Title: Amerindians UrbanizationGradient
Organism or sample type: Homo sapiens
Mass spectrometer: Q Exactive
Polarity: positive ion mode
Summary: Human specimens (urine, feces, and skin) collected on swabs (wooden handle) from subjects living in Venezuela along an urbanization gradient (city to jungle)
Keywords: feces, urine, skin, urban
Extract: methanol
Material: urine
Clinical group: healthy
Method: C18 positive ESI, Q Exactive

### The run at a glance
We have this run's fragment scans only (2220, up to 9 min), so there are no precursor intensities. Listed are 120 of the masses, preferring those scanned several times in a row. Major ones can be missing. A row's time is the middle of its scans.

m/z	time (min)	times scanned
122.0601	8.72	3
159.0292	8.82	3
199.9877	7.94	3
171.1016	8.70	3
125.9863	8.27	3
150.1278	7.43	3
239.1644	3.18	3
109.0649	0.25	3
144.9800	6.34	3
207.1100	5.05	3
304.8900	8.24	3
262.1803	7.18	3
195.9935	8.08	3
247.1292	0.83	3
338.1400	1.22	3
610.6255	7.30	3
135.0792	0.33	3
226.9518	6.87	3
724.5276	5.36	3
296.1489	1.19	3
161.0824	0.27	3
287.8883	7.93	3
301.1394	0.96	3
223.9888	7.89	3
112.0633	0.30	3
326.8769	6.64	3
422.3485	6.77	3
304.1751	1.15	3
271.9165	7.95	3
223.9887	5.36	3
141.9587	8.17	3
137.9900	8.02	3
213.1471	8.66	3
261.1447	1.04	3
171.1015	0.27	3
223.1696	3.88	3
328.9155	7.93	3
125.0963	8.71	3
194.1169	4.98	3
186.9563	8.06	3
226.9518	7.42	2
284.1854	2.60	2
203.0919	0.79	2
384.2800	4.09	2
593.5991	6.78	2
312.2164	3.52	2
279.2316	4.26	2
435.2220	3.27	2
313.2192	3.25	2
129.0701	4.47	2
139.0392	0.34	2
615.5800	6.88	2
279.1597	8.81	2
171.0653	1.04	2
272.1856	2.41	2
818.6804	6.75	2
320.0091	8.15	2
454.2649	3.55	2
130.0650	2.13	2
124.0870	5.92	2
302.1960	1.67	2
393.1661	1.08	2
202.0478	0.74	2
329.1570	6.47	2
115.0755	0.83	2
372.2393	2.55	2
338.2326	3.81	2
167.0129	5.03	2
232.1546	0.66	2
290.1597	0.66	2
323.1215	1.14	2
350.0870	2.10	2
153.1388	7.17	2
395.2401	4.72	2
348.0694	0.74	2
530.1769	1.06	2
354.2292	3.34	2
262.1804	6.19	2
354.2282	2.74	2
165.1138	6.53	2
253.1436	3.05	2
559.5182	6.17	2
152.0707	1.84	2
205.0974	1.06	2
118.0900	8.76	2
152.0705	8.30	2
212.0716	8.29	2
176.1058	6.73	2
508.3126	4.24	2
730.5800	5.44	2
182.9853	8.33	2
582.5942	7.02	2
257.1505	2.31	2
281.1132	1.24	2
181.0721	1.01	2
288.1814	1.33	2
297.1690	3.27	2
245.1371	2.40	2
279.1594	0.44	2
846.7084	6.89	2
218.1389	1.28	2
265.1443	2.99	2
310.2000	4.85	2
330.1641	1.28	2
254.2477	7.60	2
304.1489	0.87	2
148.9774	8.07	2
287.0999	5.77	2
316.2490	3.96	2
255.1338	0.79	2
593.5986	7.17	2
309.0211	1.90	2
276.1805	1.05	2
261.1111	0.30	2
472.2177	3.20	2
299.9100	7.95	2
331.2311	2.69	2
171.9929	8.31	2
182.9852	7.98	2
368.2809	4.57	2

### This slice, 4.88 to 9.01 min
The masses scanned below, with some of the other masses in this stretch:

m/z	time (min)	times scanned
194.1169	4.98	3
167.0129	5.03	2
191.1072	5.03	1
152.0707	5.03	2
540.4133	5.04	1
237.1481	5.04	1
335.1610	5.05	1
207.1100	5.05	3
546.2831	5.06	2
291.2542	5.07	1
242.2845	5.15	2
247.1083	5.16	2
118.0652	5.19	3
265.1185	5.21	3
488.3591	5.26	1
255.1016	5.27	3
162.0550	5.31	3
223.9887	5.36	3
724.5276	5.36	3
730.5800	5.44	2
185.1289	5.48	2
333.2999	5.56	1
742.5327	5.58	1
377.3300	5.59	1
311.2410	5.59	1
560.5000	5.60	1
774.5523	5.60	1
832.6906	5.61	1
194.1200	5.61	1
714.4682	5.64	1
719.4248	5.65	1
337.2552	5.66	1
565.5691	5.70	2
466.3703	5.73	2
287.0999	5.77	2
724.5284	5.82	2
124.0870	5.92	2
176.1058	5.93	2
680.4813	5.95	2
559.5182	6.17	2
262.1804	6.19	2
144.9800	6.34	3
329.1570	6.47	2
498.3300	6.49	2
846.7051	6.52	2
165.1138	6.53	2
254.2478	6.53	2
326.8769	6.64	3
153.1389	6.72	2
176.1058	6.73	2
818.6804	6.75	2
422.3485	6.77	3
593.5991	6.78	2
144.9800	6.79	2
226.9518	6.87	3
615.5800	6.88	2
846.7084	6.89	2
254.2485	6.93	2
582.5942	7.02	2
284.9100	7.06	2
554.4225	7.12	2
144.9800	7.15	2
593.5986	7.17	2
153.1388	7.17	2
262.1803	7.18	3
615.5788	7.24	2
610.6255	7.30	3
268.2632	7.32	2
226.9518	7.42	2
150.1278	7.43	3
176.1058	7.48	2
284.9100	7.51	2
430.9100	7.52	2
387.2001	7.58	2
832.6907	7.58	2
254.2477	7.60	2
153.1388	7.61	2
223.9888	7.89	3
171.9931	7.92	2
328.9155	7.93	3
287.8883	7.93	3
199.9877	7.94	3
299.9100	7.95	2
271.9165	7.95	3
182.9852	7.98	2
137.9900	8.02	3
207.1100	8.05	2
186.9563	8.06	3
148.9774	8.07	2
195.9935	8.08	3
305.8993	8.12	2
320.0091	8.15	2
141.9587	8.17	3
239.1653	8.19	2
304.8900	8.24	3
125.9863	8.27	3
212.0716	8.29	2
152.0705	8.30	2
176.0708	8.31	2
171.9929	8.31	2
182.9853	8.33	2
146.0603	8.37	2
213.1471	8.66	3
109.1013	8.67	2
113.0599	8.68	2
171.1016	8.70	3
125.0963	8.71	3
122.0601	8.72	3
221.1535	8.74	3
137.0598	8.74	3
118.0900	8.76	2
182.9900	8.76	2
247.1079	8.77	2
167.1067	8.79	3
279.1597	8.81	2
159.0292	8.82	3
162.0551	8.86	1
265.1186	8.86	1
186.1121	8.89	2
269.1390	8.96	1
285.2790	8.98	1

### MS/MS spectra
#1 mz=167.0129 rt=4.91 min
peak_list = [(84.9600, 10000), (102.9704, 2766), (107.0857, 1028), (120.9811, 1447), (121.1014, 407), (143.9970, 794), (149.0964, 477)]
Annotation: Likely inorganic or metal-containing ion.

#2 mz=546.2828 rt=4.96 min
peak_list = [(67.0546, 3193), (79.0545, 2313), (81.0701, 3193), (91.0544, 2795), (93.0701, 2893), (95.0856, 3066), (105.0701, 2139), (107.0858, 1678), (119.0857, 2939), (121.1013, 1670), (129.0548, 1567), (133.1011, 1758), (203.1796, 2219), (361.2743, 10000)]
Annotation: A weak lead: LPS 20:4, C26H44NO9P, [M+H]+.
Peak assignments: 67.0546 C5H7+; 79.0545 C6H7+; 81.0701 C6H9+; 91.0544 C7H7+; 93.0701 C7H9+; 95.0856 C7H11+; 105.0701 C8H9+; 107.0858 C8H11+; 119.0857 C9H11+; 121.1013 C9H13+; 129.0548 C6H9O3+; 133.1011 C10H13+; 203.1796 C15H23+; 361.2743 C23H37O3+

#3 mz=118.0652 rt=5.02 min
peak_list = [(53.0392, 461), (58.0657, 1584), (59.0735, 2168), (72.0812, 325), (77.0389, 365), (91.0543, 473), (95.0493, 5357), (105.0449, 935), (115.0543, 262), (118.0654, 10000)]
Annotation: Ion formula C8H8N+; adduct and structure open.

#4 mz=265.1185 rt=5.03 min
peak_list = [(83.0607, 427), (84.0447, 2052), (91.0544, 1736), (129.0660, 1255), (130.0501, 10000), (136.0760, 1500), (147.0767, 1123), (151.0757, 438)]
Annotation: Putatively Phenylacetylglutamine (C13H16N2O4, [M+H]+): NC(=O)CCC(NC(=O)Cc1ccccc1)C(=O)O.
Peak assignments: 83.0607 C4H7N2+; 84.0447 C4H6NO+; 91.0544 C7H7+ benzyl/tropylium; 129.0660 C5H9N2O2+; 130.0501 C5H8NO3+ from *C(CCC(N)=O)C(=O)O; 136.0760 C8H10NO+ from *NC(=O)Cc1ccccc1; 147.0767 C5H11N2O3+ from *NC(CCC(N)=O)C(=O)O

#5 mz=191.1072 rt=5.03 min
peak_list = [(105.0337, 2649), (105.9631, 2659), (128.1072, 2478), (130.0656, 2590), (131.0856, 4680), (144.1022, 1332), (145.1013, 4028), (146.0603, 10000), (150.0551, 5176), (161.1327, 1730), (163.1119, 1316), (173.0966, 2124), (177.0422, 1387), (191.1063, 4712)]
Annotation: Tentative composition C12H15O2+. A better scan would help confirm this. Much of the strong signal is not assigned to this ion.

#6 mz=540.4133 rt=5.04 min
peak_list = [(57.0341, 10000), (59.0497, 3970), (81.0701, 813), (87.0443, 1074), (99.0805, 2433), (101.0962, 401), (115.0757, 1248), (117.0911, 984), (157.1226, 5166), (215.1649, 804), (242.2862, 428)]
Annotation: Ion C27H58NO9+, likely [M+NH4]+ of C27H54O9; structure open.
Peak assignments: 57.0341 C3H5O+; 59.0497 C3H7O+; 81.0701 C6H9+; 87.0443 C4H7O2+; 99.0805 C6H11O+; 101.0962 C6H13O+; 115.0757 C6H11O2+; 117.0911 C6H13O2+; 157.1226 C9H17O2+; 215.1649 C12H23O3+
Chance of each structure for C27H54O9 [M+NH4]+: C=CCOCC(C)OCC(C)OCC(C)OCC(C)OCC(C)OCC(C)OCC(C)OCC(C)O (in silico) (19%); C=CCOC(C)COC(C)COC(C)COC(C)COC(C)COC(C)COC(C)COC(C)CO (in silico) (3%); something else (78%)

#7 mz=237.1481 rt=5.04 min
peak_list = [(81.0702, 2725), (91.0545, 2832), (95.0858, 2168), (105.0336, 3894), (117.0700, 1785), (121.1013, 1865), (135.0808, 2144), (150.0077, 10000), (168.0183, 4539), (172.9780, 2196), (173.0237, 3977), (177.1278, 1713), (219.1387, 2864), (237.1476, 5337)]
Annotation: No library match. Formula: undetermined. Precursor loses H2O to 219.1387, C2H4O2 to 177.1278. Low-mass fragments fit 135.0808 C9H11O+, 121.1013 C9H13+, 117.0700 C9H9+, 95.0858 C7H11+, 91.0545 C7H7+, 81.0702 C6H9+.

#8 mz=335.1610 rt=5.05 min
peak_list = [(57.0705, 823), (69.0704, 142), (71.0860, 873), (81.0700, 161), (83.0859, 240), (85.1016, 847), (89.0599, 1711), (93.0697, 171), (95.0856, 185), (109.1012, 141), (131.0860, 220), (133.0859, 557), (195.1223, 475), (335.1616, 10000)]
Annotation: Tentative composition C17H23N2O5+. The call may need more than this one scan.
Peak assignments: 57.0705 C4H9+; 69.0704 C5H9+; 71.0860 C5H11+; 81.0700 C6H9+; 83.0859 C6H11+; 85.1016 C6H13+; 93.0697 C7H9+; 95.0856 C7H11+; 109.1012 C8H13+; 131.0860 C10H11+; 335.1616 precursor
Chance of each structure for C17H22N2O5 [M+H]+: COC(=O)C(Cc1ccccc1)NC(=O)N1CCCC1C(=O)OC (17%); something else (83%)

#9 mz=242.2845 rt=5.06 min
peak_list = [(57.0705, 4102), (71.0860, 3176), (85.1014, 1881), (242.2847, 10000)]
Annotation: Ion formula C16H36N+; adduct and structure open. Likely class: Organonitrogen compounds.
Peak assignments: 57.0705 C4H9+; 71.0860 C5H11+; 85.1014 C6H13+; 242.2847 precursor

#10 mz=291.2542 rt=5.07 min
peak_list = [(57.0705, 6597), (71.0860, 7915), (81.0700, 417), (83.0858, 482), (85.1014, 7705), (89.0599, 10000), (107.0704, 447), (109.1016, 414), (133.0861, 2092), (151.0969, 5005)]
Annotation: [M+H]+ of C16H34O4; probably 2-[2-(2-decoxyethoxy)ethoxy]ethanol, CCCCCCCCCCOCCOCCOCCO or a near isomer.
Peak assignments: 57.0705 C4H9+; 71.0860 C5H11+; 81.0700 C6H9+; 83.0858 C6H11+; 85.1014 C6H13+; 107.0704 C4H11O3+; 109.1016 C8H13+; 151.0969 C6H15O4+

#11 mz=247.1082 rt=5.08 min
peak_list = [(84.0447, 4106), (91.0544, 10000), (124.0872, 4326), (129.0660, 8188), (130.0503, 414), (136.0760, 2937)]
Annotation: Putatively Antineoplaston A10 (C13H14N2O3, [M+H]+): C(C(=O)NC1CCC(=O)NC1=O)c1ccccc1.
Peak assignments: 84.0447 C4H6NO+; 91.0544 C7H7+ benzyl/tropylium; 129.0660 C5H9N2O2+ from *NC1CCC(=O)NC1=O; 136.0760 C8H10NO+ from *NC(=O)Cc1ccccc1

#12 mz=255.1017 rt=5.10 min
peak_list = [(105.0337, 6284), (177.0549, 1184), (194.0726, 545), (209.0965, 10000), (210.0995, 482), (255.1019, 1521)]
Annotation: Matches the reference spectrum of Ketoprofen. Formula C16H14O3, ion [M+H]+, structure CC(C(=O)O)c1cccc(C(=O)c2ccccc2)c1.
Peak assignments: 105.0337 C7H5O+ benzoyl; 177.0549 C10H9O3+ from *C(=O)c1cccc(C(C)C(=O)O)c1; 209.0965 C15H13O+ (loss of CH2O2); 255.1019 precursor

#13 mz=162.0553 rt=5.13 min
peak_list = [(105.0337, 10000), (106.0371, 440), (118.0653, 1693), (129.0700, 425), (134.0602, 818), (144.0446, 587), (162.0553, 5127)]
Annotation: Ion formula C9H8NO2+; adduct and structure open.
Peak assignments: 105.0337 C7H5O+ (loss of C2H3NO); 118.0653 C8H8N+ (loss of CO2); 134.0602 C8H8NO+ (loss of CO); 144.0446 C9H6NO+ (loss of H2O); 162.0553 precursor

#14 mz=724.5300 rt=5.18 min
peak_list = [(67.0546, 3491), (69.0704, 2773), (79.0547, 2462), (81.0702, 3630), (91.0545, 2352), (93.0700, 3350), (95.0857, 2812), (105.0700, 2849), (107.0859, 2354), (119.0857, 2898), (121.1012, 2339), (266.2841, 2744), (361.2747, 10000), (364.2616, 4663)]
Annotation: Ion formula C41H75NO7P+; adduct and structure open. Likely class: Glycerophospholipids.
Peak assignments: 67.0546 C5H7+; 69.0704 C5H9+; 79.0547 C6H7+; 81.0702 C6H9+; 91.0545 C7H7+; 93.0700 C7H9+; 95.0857 C7H11+; 105.0700 C8H9+; 107.0859 C8H11+; 119.0857 C9H11+; 121.1012 C9H13+; 266.2841 C18H36N+; 361.2747 C23H37O3+; 364.2616 C18H39NO4P+

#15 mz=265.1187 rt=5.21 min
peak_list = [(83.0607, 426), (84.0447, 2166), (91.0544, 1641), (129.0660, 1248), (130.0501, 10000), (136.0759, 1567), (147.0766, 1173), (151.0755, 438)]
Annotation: [M+H]+, C13H16N2O4, O=C(Cc1ccccc1)NC(CCC(N)=O)C(=O)O, Phenylacetylglutamine [level 2] Regioisomers cannot be ruled out by MS2.
Peak assignments: 83.0607 C4H7N2+; 84.0447 C4H6NO+; 91.0544 C7H7+ benzyl/tropylium; 129.0660 C5H9N2O2+; 130.0501 C5H8NO3+ from *C(CCC(N)=O)C(=O)O; 136.0759 C8H10NO+ from *NC(=O)Cc1ccccc1; 147.0766 C5H11N2O3+ from *NC(CCC(N)=O)C(=O)O

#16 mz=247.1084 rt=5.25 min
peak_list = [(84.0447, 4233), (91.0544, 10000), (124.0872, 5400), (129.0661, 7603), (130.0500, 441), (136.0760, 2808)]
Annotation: [M+H]+, C13H14N2O3, O=C1CCC(NC(=O)Cc2ccccc2)C(=O)N1, Antineoplaston A10 [level 2].
Peak assignments: 84.0447 C4H6NO+; 91.0544 C7H7+ benzyl/tropylium; 129.0661 C5H9N2O2+ from *NC1CCC(=O)NC1=O; 136.0760 C8H10NO+ from *NC(=O)Cc1ccccc1

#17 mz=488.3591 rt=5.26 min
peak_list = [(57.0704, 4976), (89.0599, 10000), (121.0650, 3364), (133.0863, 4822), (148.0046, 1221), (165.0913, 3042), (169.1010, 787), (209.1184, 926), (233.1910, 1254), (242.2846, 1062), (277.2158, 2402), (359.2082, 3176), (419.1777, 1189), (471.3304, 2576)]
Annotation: [M+NH4]+ of C26H46O7, probably CC(C)(C)CC(C)(C)c1ccc(OCCOCCOCCOCCOCCOCCO)cc1.
Peak assignments: 57.0704 C4H9+ from *C(C)(C)C; 121.0650 C8H9O+; 165.0913 C10H13O2+; 169.1010 C13H13+; 209.1184 C12H17O3+; 233.1910 C16H25O+ from *CCOc1ccc(C(C)(C)CC(C)(C)C)cc1; 242.2846 C16H36N+; 359.2082 C18H31O7+ from *c1ccc(OCCOCCOCCOCCOCCOCCO)cc1; 471.3304 C26H47O7+ (loss of NH3)
Chance of each structure for C26H46O7 [M+NH4]+: CC(C)(C)CC(C)(C)c1ccc(OCCOCCOCCOCCOCCOCCO)cc1 (76%); something else (24%)

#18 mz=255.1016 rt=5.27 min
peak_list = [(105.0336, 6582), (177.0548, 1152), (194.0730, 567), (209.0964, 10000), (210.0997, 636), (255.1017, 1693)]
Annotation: Ketoprofen, C16H14O3, [M+H]+, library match (level 2). SMILES OC(=O)C(C)c1cccc(C(=O)c2ccccc2)c1.
Peak assignments: 105.0336 C7H5O+ benzoyl; 177.0548 C10H9O3+ from *C(=O)c1cccc(C(C)C(=O)O)c1; 209.0964 C15H13O+ (loss of CH2O2); 255.1017 precursor

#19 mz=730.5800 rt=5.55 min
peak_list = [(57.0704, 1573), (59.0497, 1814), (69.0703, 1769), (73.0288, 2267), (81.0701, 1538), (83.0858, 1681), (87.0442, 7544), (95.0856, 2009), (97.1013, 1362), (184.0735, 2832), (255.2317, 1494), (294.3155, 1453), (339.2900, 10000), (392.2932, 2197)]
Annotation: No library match. Candidate ion formulas, none certain: C41H80NO9+ 0.41. Low-mass fragments fit 97.1013 C7H13+, 95.0856 C7H11+, 87.0442 C4H7O2+, 83.0858 C6H11+, 81.0701 C6H9+, 73.0288 C3H5O2+, 69.0703 C5H9+, 59.0497 C3H7O+, 57.0704 C4H9+.

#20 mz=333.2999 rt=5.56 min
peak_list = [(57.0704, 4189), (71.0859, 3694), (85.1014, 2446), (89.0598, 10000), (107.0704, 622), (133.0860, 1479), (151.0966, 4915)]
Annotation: Tentatively 2-[2-(2-tridecoxyethoxy)ethoxy]ethanol, CCCCCCCCCCCCCOCCOCCOCCO or a related isomer (C19H40O4, [M+H]+).
Peak assignments: 57.0704 C4H9+; 71.0859 C5H11+; 85.1014 C6H13+; 107.0704 C4H11O3+; 151.0966 C6H15O4+

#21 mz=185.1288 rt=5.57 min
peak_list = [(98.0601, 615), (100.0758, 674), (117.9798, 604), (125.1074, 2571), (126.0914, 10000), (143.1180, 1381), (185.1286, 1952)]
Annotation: [M+H]+ of C9H16N2O2; best candidate, uncertain: N-[3-(2-oxopyrrolidin-1-yl)propyl]acetamide, CC(=O)NCCCN1CCCC1=O.
Peak assignments: 98.0601 C5H8NO+ (loss of C4H9NO); 100.0758 C5H10NO+ (loss of C4H7NO); 125.1074 C7H13N2+ (loss of C2H4O2); 126.0914 C7H12NO+ (loss of C2H5NO); 143.1180 C7H15N2O+ (loss of C2H2O); 185.1286 precursor
Chance of each structure for C9H16N2O2 [M+H]+: N-[3-(2-oxopyrrolidin-1-yl)propyl]acetamide, CC(=O)NCCCN1CCCC1=O (67%); something else (33%)

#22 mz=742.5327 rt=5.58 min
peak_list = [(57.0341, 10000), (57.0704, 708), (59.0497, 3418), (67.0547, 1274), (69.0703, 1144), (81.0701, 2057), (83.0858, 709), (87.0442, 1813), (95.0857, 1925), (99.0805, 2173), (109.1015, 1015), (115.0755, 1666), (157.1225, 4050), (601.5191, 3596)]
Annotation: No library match. Formula: undetermined. Low-mass fragments fit 115.0755 C6H11O2+, 109.1015 C8H13+, 95.0857 C7H11+, 87.0442 C4H7O2+, 83.0858 C6H11+, 81.0701 C6H9+, 69.0703 C5H9+, 67.0547 C5H7+, 59.0497 C3H7O+, 57.0704 C4H9+, 57.0341 C3H5O+.

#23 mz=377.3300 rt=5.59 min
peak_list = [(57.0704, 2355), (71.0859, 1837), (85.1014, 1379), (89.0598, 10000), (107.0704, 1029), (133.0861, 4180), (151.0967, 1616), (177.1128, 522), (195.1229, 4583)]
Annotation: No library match. Formula: undetermined. Low-mass fragments fit 107.0704 C4H11O3+, 89.0598 C4H9O2+, 85.1014 C6H13+, 71.0859 C5H11+, 57.0704 C4H9+.

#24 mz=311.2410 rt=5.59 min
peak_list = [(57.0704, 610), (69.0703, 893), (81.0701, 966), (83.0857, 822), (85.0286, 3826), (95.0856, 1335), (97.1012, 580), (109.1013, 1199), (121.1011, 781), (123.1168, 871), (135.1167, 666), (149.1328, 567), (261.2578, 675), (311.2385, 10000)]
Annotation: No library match. Formula: undetermined. Low-mass fragments fit 149.1328 C11H17+, 135.1167 C10H15+, 123.1168 C9H15+, 121.1011 C9H13+, 109.1013 C8H13+, 97.1012 C7H13+, 95.0856 C7H11+, 85.0286 C4H5O2+, 83.0857 C6H11+, 81.0701 C6H9+, 69.0703 C5H9+, 57.0704 C4H9+.

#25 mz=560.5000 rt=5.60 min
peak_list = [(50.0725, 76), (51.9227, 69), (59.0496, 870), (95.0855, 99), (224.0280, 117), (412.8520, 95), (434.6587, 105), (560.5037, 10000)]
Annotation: A weak lead: Cer 34:1;O2, C34H67NO3, [M+Na]+. This ion alone may not settle the call.
Peak assignments: 59.0496 C3H7O+; 95.0855 C7H11+; 560.5037 precursor

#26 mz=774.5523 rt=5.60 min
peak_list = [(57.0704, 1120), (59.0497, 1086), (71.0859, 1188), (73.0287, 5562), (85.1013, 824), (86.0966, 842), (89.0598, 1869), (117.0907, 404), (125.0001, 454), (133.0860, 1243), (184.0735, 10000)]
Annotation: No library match. Formula: undetermined. Low-mass fragments fit 89.0598 C4H9O2+, 86.0966 C5H12N+, 85.1013 C6H13+, 73.0287 C3H5O2+, 71.0859 C5H11+, 59.0497 C3H7O+, 57.0704 C4H9+.

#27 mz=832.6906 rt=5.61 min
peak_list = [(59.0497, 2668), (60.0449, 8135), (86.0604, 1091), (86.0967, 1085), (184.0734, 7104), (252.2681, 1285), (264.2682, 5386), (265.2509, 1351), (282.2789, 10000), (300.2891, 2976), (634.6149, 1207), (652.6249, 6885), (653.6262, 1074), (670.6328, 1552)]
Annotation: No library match. Formula: undetermined. Precursor loses C6H12O6 to 652.6249. Low-mass fragments fit 86.0967 C5H12N+, 86.0604 C4H8NO+, 60.0449 C2H6NO+, 59.0497 C3H7O+.

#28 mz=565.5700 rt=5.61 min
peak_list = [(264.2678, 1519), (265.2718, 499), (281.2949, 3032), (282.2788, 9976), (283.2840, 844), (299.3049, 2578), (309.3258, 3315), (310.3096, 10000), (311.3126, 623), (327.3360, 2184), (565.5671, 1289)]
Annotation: [M+H]+ of C36H72N2O2; probably N-[2-(hexadecanoylamino)ethyl]octadecanamide, CCCCCCCCCCCCCCCCCC(=O)NCCNC(=O)CCCCCCCCCCCCCCC or a near isomer.
Peak assignments: 264.2678 C18H34N+; 281.2949 C18H37N2+; 282.2788 C18H36NO+; 299.3049 C18H39N2O+; 309.3258 C20H41N2+; 310.3096 C20H40NO+; 327.3360 C20H43N2O+; 565.5671 precursor

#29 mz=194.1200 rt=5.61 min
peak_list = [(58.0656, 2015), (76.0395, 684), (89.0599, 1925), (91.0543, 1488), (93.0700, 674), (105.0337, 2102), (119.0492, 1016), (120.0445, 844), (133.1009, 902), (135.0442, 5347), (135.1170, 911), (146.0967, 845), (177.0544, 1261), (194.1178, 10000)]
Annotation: Ion C11H16NO2+, likely [M+H]+ of C11H15NO2; structure open.
Peak assignments: 58.0656 C3H8N+; 76.0395 C2H6NO2+; 91.0543 C7H7+; 93.0700 C7H9+; 105.0337 C7H5O+ (loss of C4H11NO); 119.0492 C8H7O+ (loss of C3H9NO); 120.0445 C7H6NO+ (loss of C4H10O); 133.1009 C10H13+ (loss of CH3NO2); 135.0442 C8H7O2+ (loss of C3H9N); 135.1170 C10H15+ (loss of CHNO2); 146.0967 C10H12N+ (loss of CH4O2); 194.1178 precursor

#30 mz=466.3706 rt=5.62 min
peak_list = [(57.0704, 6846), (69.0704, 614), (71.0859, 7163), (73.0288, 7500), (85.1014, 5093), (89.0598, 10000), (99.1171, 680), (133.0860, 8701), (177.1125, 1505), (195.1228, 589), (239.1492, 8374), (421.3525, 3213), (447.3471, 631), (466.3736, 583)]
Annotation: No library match. Formula: undetermined. Low-mass fragments fit 99.1171 C7H15+, 89.0598 C4H9O2+, 85.1014 C6H13+, 73.0288 C3H5O2+, 71.0859 C5H11+, 69.0704 C5H9+, 57.0704 C4H9+.

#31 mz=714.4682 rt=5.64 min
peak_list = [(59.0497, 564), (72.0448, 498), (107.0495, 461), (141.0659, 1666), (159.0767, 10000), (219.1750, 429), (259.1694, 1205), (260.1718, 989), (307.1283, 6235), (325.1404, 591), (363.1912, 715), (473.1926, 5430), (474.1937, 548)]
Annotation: [M+NH4]+ of C40H60N2O8, probably Antioxidant 697, CC(C)(C)c1cc(CCC(=O)OCCNC(=O)C(=O)NCCOC(=O)CCc2cc(C(C)(C)C)c(O)c(C(C)(C)C)c2)cc(C(C)(C)C)c1O. Likely class: Carboxylic acids and derivatives. A better scan would help confirm this.
Peak assignments: 59.0497 C3H7O+; 72.0448 C3H6NO+; 107.0495 C7H7O+ hydroxybenzyl; 141.0659 C6H9N2O2+; 159.0767 C6H11N2O3+; 219.1750 C15H23O+ from *Cc1cc(C(C)(C)C)c(O)c(C(C)(C)C)c1; 259.1694 C17H23O2+; 307.1283 C15H19N2O5+; 325.1404 C15H21N2O6+; 363.1912 C19H27N2O5+; 473.1926 C24H29N2O8+
Chance of each structure for C40H60N2O8 [M+NH4]+: Antioxidant 697, CC(C)(C)c1cc(CCC(=O)OCCNC(=O)C(=O)NCCOC(=O)CCc2cc(C(C)(C)C)c(O)c(C(C)(C)C)c2)cc(C(C)(C)C)c1O (78%); something else (22%)

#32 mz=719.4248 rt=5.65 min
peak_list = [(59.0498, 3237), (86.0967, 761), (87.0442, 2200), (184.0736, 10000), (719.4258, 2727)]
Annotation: Comes out with scan 31, and the two masses fit one molecule, C40H60N2O8, as [M+NH4]+ there and [M+Na]+ here. Without that clue: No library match. Formula: undetermined. Low-mass fragments fit 87.0442 C4H7O2+, 86.0967 C5H12N+, 59.0498 C3H7O+.

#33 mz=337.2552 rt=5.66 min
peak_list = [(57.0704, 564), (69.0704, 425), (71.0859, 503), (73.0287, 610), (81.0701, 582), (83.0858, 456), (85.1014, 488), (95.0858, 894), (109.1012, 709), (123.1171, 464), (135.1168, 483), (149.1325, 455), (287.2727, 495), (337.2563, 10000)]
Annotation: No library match. Formula: undetermined. Low-mass fragments fit 149.1325 C11H17+, 135.1168 C10H15+, 123.1171 C9H15+, 109.1012 C8H13+, 95.0858 C7H11+, 85.1014 C6H13+, 83.0858 C6H11+, 81.0701 C6H9+, 73.0287 C3H5O2+, 71.0859 C5H11+, 69.0704 C5H9+, 57.0704 C4H9+.

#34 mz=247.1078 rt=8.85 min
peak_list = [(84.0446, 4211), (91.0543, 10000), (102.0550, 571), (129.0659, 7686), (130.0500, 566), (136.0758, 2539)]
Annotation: [M+H]+ of Antineoplaston A10 (C13H14N2O3); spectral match. O=C(Cc1ccccc1)NC1CCC(=O)NC1=O.
Peak assignments: 84.0446 C4H6NO+; 91.0543 C7H7+ benzyl/tropylium; 129.0659 C5H9N2O2+ from *NC1CCC(=O)NC1=O; 136.0758 C8H10NO+ from *NC(=O)Cc1ccccc1

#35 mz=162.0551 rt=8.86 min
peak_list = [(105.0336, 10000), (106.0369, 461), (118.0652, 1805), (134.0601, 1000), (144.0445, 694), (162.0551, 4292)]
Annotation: Ion formula C9H8NO2+; adduct and structure open.
Peak assignments: 105.0336 C7H5O+ (loss of C2H3NO); 118.0652 C8H8N+ (loss of CO2); 134.0601 C8H8NO+ (loss of CO); 144.0445 C9H6NO+ (loss of H2O); 162.0551 precursor

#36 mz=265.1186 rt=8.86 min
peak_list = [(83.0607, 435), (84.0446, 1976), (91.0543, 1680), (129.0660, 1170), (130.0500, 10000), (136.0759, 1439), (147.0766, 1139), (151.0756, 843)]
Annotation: Neutral formula C13H16N2O4 ([M+H]+); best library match Phenylacetylglutamine, SMILES NC(=O)CCC(NC(=O)Cc1ccccc1)C(=O)O.
Peak assignments: 83.0607 C4H7N2+; 84.0446 C4H6NO+; 91.0543 C7H7+ benzyl/tropylium; 129.0660 C5H9N2O2+; 130.0500 C5H8NO3+ from *C(CCC(N)=O)C(=O)O; 136.0759 C8H10NO+ from *NC(=O)Cc1ccccc1; 147.0766 C5H11N2O3+ from *NC(CCC(N)=O)C(=O)O

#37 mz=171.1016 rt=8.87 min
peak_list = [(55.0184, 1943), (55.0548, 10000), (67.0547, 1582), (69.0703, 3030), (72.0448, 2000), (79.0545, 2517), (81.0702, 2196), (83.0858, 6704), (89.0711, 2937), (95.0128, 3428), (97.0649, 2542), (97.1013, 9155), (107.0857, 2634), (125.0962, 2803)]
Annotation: Ion formula C9H15O3+; adduct and structure open.
Peak assignments: 55.0184 C3H3O+; 55.0548 C4H7+; 67.0547 C5H7+; 69.0703 C5H9+; 79.0545 C6H7+ (loss of C3H8O3); 81.0702 C6H9+ (loss of C3H6O3); 83.0858 C6H11+ (loss of C3H4O3); 97.0649 C6H9O+ (loss of C3H6O2); 97.1013 C7H13+ (loss of C2H2O3); 107.0857 C8H11+ (loss of CH2O2 + H2O); 125.0962 C8H13O+ (loss of CH2O2)

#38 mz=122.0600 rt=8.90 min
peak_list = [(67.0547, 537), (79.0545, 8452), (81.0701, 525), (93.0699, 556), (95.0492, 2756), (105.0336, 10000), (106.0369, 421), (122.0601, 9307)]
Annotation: Ion formula C7H8NO+; adduct and structure open.
Peak assignments: 67.0547 C5H7+ (loss of C2HNO); 79.0545 C6H7+ (loss of HNCO); 95.0492 C6H7O+ (loss of HCN); 105.0336 C7H5O+ (loss of NH3); 122.0601 precursor

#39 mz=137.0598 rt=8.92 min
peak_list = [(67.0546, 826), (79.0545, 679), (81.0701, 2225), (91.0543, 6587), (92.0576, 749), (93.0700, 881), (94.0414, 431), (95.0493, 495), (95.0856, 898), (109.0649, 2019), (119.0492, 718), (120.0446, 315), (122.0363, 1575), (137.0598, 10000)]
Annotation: Ion formula C8H9O2+; adduct and structure open.
Peak assignments: 67.0546 C5H7+ (loss of C3H2O2); 79.0545 C6H7+ (loss of C2H2O2); 81.0701 C6H9+ (loss of C2O2); 91.0543 C7H7+ (loss of CH2O2); 93.0700 C7H9+ (loss of CO2); 95.0493 C6H7O+ (loss of C2H2O); 109.0649 C7H9O+ (loss of CO); 119.0492 C8H7O+ (loss of H2O); 122.0363 C7H6O2+•; 137.0598 precursor

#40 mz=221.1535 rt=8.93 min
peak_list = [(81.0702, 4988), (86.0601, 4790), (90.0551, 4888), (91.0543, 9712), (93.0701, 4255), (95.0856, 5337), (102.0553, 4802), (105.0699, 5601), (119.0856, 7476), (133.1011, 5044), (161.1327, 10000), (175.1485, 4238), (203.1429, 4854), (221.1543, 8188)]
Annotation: Ion formula C14H21O2+; adduct and structure open.
Peak assignments: 81.0702 C6H9+; 91.0543 C7H7+; 93.0701 C7H9+; 95.0856 C7H11+; 105.0699 C8H9+; 119.0856 C9H11+; 133.1011 C10H13+ (loss of C4H8O2); 161.1327 C12H17+ (loss of C2H4O2); 175.1485 C13H19+ (loss of CH2O2); 203.1429 C14H19O+ (loss of H2O); 221.1543 precursor

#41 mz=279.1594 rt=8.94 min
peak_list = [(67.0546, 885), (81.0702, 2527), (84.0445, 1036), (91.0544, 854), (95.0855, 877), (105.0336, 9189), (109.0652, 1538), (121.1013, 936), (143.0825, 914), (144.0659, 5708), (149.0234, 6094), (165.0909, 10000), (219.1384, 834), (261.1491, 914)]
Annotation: Ion C16H23O4+, likely [M+H]+ of C16H22O4; structure open.
Peak assignments: 67.0546 C5H7+; 81.0702 C6H9+; 91.0544 C7H7+; 95.0855 C7H11+; 105.0336 C7H5O+; 109.0652 C7H9O+; 121.1013 C9H13+; 149.0234 C8H5O3+; 165.0909 C10H13O2+; 219.1384 C14H19O2+ (loss of C2H4O2); 261.1491 C16H21O3+ (loss of H2O)
Chance of each structure for C16H22O4 [M+H]+: alpha-Cehc, Cc1c(C)c2c(c(C)c1O)CCC(C)(CCC(=O)O)O2 (12%); alpha-tocopheronolactone, Cc1c(C)c(O)c(CCC2(C)CCC(=O)O2)c(C)c1O (12%); something else (76%)

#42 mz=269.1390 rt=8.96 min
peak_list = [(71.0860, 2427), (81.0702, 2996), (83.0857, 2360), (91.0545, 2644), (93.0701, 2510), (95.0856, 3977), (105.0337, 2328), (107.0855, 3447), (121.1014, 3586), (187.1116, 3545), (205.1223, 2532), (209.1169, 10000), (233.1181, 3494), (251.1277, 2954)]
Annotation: Ion formula C14H21O5+; adduct and structure open.
Peak assignments: 71.0860 C5H11+; 81.0702 C6H9+; 83.0857 C6H11+; 91.0545 C7H7+; 93.0701 C7H9+; 95.0856 C7H11+; 105.0337 C7H5O+; 107.0855 C8H11+; 121.1014 C9H13+; 187.1116 C13H15O+; 205.1223 C13H17O2+ (loss of CH2O2 + H2O); 209.1169 C12H17O3+ (loss of C2H4O2); 233.1181 C14H17O3+ (loss of 2 H2O); 251.1277 C14H19O4+ (loss of H2O)

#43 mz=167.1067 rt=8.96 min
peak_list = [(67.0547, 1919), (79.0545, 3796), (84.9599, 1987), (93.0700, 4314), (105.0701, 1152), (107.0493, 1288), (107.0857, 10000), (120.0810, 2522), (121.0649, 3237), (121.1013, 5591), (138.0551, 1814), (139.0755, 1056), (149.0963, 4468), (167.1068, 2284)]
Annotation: Level 4: C10H15O2+.
Peak assignments: 67.0547 C5H7+; 79.0545 C6H7+ (loss of C4H8O2); 93.0700 C7H9+ (loss of C3H6O2); 105.0701 C8H9+ (loss of C2H6O2); 107.0493 C7H7O+ (loss of C3H8O); 107.0857 C8H11+ (loss of C2H4O2); 121.0649 C8H9O+ (loss of C2H6O); 121.1013 C9H13+ (loss of CH2O2); 139.0755 C8H11O2+ (loss of C2H4); 149.0963 C10H13O+ (loss of H2O); 167.1068 precursor

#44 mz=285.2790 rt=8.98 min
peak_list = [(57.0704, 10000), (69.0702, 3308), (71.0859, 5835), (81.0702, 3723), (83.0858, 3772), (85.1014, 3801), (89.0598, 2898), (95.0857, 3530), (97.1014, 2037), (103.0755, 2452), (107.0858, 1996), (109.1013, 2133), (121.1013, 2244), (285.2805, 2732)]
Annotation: Ion formula C18H37O2+; adduct and structure open.
Peak assignments: 57.0704 C4H9+; 69.0702 C5H9+; 71.0859 C5H11+; 81.0702 C6H9+; 83.0858 C6H11+; 85.1014 C6H13+; 95.0857 C7H11+; 97.1014 C7H13+; 103.0755 C5H11O2+; 107.0858 C8H11+; 109.1013 C8H13+; 121.1013 C9H13+; 285.2805 precursor

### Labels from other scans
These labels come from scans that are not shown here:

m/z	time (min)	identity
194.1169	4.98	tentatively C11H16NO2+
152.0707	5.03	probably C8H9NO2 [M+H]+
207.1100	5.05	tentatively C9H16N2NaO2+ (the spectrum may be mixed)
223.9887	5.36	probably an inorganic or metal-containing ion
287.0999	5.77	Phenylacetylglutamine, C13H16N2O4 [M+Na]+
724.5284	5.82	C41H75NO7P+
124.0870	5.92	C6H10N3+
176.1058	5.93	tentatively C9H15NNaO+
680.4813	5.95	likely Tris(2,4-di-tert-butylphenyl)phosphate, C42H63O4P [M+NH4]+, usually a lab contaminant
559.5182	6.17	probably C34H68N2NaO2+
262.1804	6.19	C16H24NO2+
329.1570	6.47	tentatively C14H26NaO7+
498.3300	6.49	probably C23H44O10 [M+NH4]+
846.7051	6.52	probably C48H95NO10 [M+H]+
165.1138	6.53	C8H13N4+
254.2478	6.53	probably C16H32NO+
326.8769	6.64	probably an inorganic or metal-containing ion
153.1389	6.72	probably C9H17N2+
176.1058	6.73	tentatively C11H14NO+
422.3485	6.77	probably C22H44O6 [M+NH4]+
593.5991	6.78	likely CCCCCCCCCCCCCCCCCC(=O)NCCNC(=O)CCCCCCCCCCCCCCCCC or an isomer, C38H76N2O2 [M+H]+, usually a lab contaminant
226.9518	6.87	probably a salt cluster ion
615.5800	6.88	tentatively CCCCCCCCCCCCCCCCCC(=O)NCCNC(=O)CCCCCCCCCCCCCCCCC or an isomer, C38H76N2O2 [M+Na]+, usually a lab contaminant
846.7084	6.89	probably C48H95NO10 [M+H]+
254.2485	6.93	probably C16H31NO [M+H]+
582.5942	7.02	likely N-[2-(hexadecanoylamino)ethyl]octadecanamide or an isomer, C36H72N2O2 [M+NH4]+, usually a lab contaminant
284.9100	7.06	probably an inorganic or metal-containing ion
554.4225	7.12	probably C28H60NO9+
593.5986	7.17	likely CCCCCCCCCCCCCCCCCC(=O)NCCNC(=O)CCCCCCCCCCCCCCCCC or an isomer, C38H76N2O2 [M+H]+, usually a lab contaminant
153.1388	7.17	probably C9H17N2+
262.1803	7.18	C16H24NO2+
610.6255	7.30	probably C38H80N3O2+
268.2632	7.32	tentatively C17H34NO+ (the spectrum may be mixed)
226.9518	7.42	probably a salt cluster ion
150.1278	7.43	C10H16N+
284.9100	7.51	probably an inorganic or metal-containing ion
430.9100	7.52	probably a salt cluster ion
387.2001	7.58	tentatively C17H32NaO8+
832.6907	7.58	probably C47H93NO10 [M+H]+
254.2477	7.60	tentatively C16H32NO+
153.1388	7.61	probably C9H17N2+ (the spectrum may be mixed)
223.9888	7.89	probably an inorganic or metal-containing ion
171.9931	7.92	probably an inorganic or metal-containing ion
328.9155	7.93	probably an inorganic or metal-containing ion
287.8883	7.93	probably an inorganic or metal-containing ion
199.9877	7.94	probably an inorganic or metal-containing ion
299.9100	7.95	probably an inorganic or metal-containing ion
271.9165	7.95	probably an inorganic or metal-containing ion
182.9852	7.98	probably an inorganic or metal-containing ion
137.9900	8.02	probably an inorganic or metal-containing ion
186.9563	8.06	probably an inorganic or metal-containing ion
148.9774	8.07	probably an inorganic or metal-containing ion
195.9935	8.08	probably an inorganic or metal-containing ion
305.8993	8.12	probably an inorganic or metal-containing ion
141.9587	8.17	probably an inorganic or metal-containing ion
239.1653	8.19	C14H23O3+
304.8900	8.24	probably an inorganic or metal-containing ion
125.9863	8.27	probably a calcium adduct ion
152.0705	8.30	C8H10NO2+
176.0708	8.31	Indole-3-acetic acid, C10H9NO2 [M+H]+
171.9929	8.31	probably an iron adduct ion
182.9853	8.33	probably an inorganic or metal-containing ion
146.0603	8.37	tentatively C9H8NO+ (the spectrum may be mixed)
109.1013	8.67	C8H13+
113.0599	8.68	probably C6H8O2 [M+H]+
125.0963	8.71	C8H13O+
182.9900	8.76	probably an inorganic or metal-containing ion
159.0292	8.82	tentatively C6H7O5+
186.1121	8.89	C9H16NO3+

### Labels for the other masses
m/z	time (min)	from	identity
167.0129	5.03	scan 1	probably an inorganic or metal-containing ion
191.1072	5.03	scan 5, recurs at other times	tentatively C12H15O2+ (the spectrum may be mixed) (perhaps background, or a peak's tail)
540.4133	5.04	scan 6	probably C27H54O9 [M+NH4]+
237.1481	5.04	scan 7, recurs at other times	unknown (perhaps background, or a peak's tail)
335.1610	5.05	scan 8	tentatively C17H23N2O5+
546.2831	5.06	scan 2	tentatively LPS 20:4, C26H44NO9P [M+H]+
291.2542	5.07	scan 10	likely 2-[2-(2-decoxyethoxy)ethoxy]ethanol or an isomer, C16H34O4 [M+H]+, usually a lab contaminant
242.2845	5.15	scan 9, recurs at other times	C16H36N+ (perhaps background, or a peak's tail)
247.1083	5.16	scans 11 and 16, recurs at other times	putatively Antineoplaston A10, C13H14N2O3 [M+H]+ (perhaps background, or a peak's tail)
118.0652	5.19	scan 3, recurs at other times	probably C8H8N+ (perhaps background, or a peak's tail)
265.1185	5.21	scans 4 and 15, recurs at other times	putatively Phenylacetylglutamine, C13H16N2O4 [M+H]+ (perhaps background, or a peak's tail)
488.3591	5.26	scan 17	likely CC(C)(C)CC(C)(C)c1ccc(OCCOCCOCCOCCOCCOCCO)cc1, C26H46O7 [M+NH4]+, usually a lab contaminant
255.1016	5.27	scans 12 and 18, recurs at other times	putatively Ketoprofen, C16H14O3 [M+H]+ (perhaps background, or a peak's tail)
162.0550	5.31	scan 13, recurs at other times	C9H8NO2+ (perhaps background, or a peak's tail)
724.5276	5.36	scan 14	C41H75NO7P+
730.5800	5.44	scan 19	unknown
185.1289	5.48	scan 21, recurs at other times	tentatively N-[3-(2-oxopyrrolidin-1-yl)propyl]acetamide, C9H16N2O2 [M+H]+ (perhaps background, or a peak's tail)
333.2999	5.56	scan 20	tentatively 2-[2-(2-tridecoxyethoxy)ethoxy]ethanol or an isomer, C19H40O4 [M+H]+, usually a lab contaminant
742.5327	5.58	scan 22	unknown
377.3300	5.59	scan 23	unknown
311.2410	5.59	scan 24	unknown
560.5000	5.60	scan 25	tentatively Cer 34:1;O2, C34H67NO3 [M+Na]+
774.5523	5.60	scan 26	unknown
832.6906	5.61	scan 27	unknown
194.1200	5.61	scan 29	probably C11H15NO2 [M+H]+
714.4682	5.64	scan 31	likely Antioxidant 697, C40H60N2O8 [M+NH4]+, usually a lab contaminant
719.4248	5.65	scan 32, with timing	probably [M+Na]+ of the molecule that gives 714.4682 (likely Antioxidant 697), usually a lab contaminant
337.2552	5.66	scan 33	unknown
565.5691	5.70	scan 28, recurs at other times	likely N-[2-(hexadecanoylamino)ethyl]octadecanamide or an isomer, C36H72N2O2 [M+H]+, usually a lab contaminant (perhaps background, or a peak's tail)
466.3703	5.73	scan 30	unknown
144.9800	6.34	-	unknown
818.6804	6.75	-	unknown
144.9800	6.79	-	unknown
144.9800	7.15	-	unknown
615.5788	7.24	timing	probably [M+Na]+ of the molecule that gives 593.5986 (C38H76N2O2), usually a lab contaminant
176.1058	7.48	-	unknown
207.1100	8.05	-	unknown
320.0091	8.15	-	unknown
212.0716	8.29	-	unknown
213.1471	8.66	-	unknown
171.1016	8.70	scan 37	C9H15O3+
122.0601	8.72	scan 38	C7H8NO+
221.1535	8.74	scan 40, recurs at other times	C14H21O2+ (perhaps background, or a peak's tail)
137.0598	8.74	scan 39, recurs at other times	C8H9O2+ (perhaps background, or a peak's tail)
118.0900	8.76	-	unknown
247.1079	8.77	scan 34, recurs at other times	putatively Antineoplaston A10, C13H14N2O3 [M+H]+ (perhaps background, or a peak's tail)
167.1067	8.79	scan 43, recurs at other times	C10H15O2+ (perhaps background, or a peak's tail)
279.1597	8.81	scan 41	probably C16H22O4 [M+H]+
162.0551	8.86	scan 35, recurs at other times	C9H8NO2+ (perhaps background, or a peak's tail)
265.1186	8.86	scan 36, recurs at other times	putatively Phenylacetylglutamine, C13H16N2O4 [M+H]+ (perhaps background, or a peak's tail)
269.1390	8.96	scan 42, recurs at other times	C14H21O5+ (perhaps background, or a peak's tail)
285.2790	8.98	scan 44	C18H37O2+

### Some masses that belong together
- At 5.64 min, 2 masses probably come from one molecule, likely Antioxidant 697 (C40H60N2O8), usually a lab contaminant: 714.4682 [M+NH4]+ and 719.4248 [M+Na]+.
- At 7.17 min, 2 masses probably come from one molecule, likely CCCCCCCCCCCCCCCCCC(=O)NCCNC(=O)CCCCCCCCCCCCCCCCC or an isomer (C38H76N2O2), usually a lab contaminant: 593.5986 [M+H]+ and 615.5788 [M+Na]+.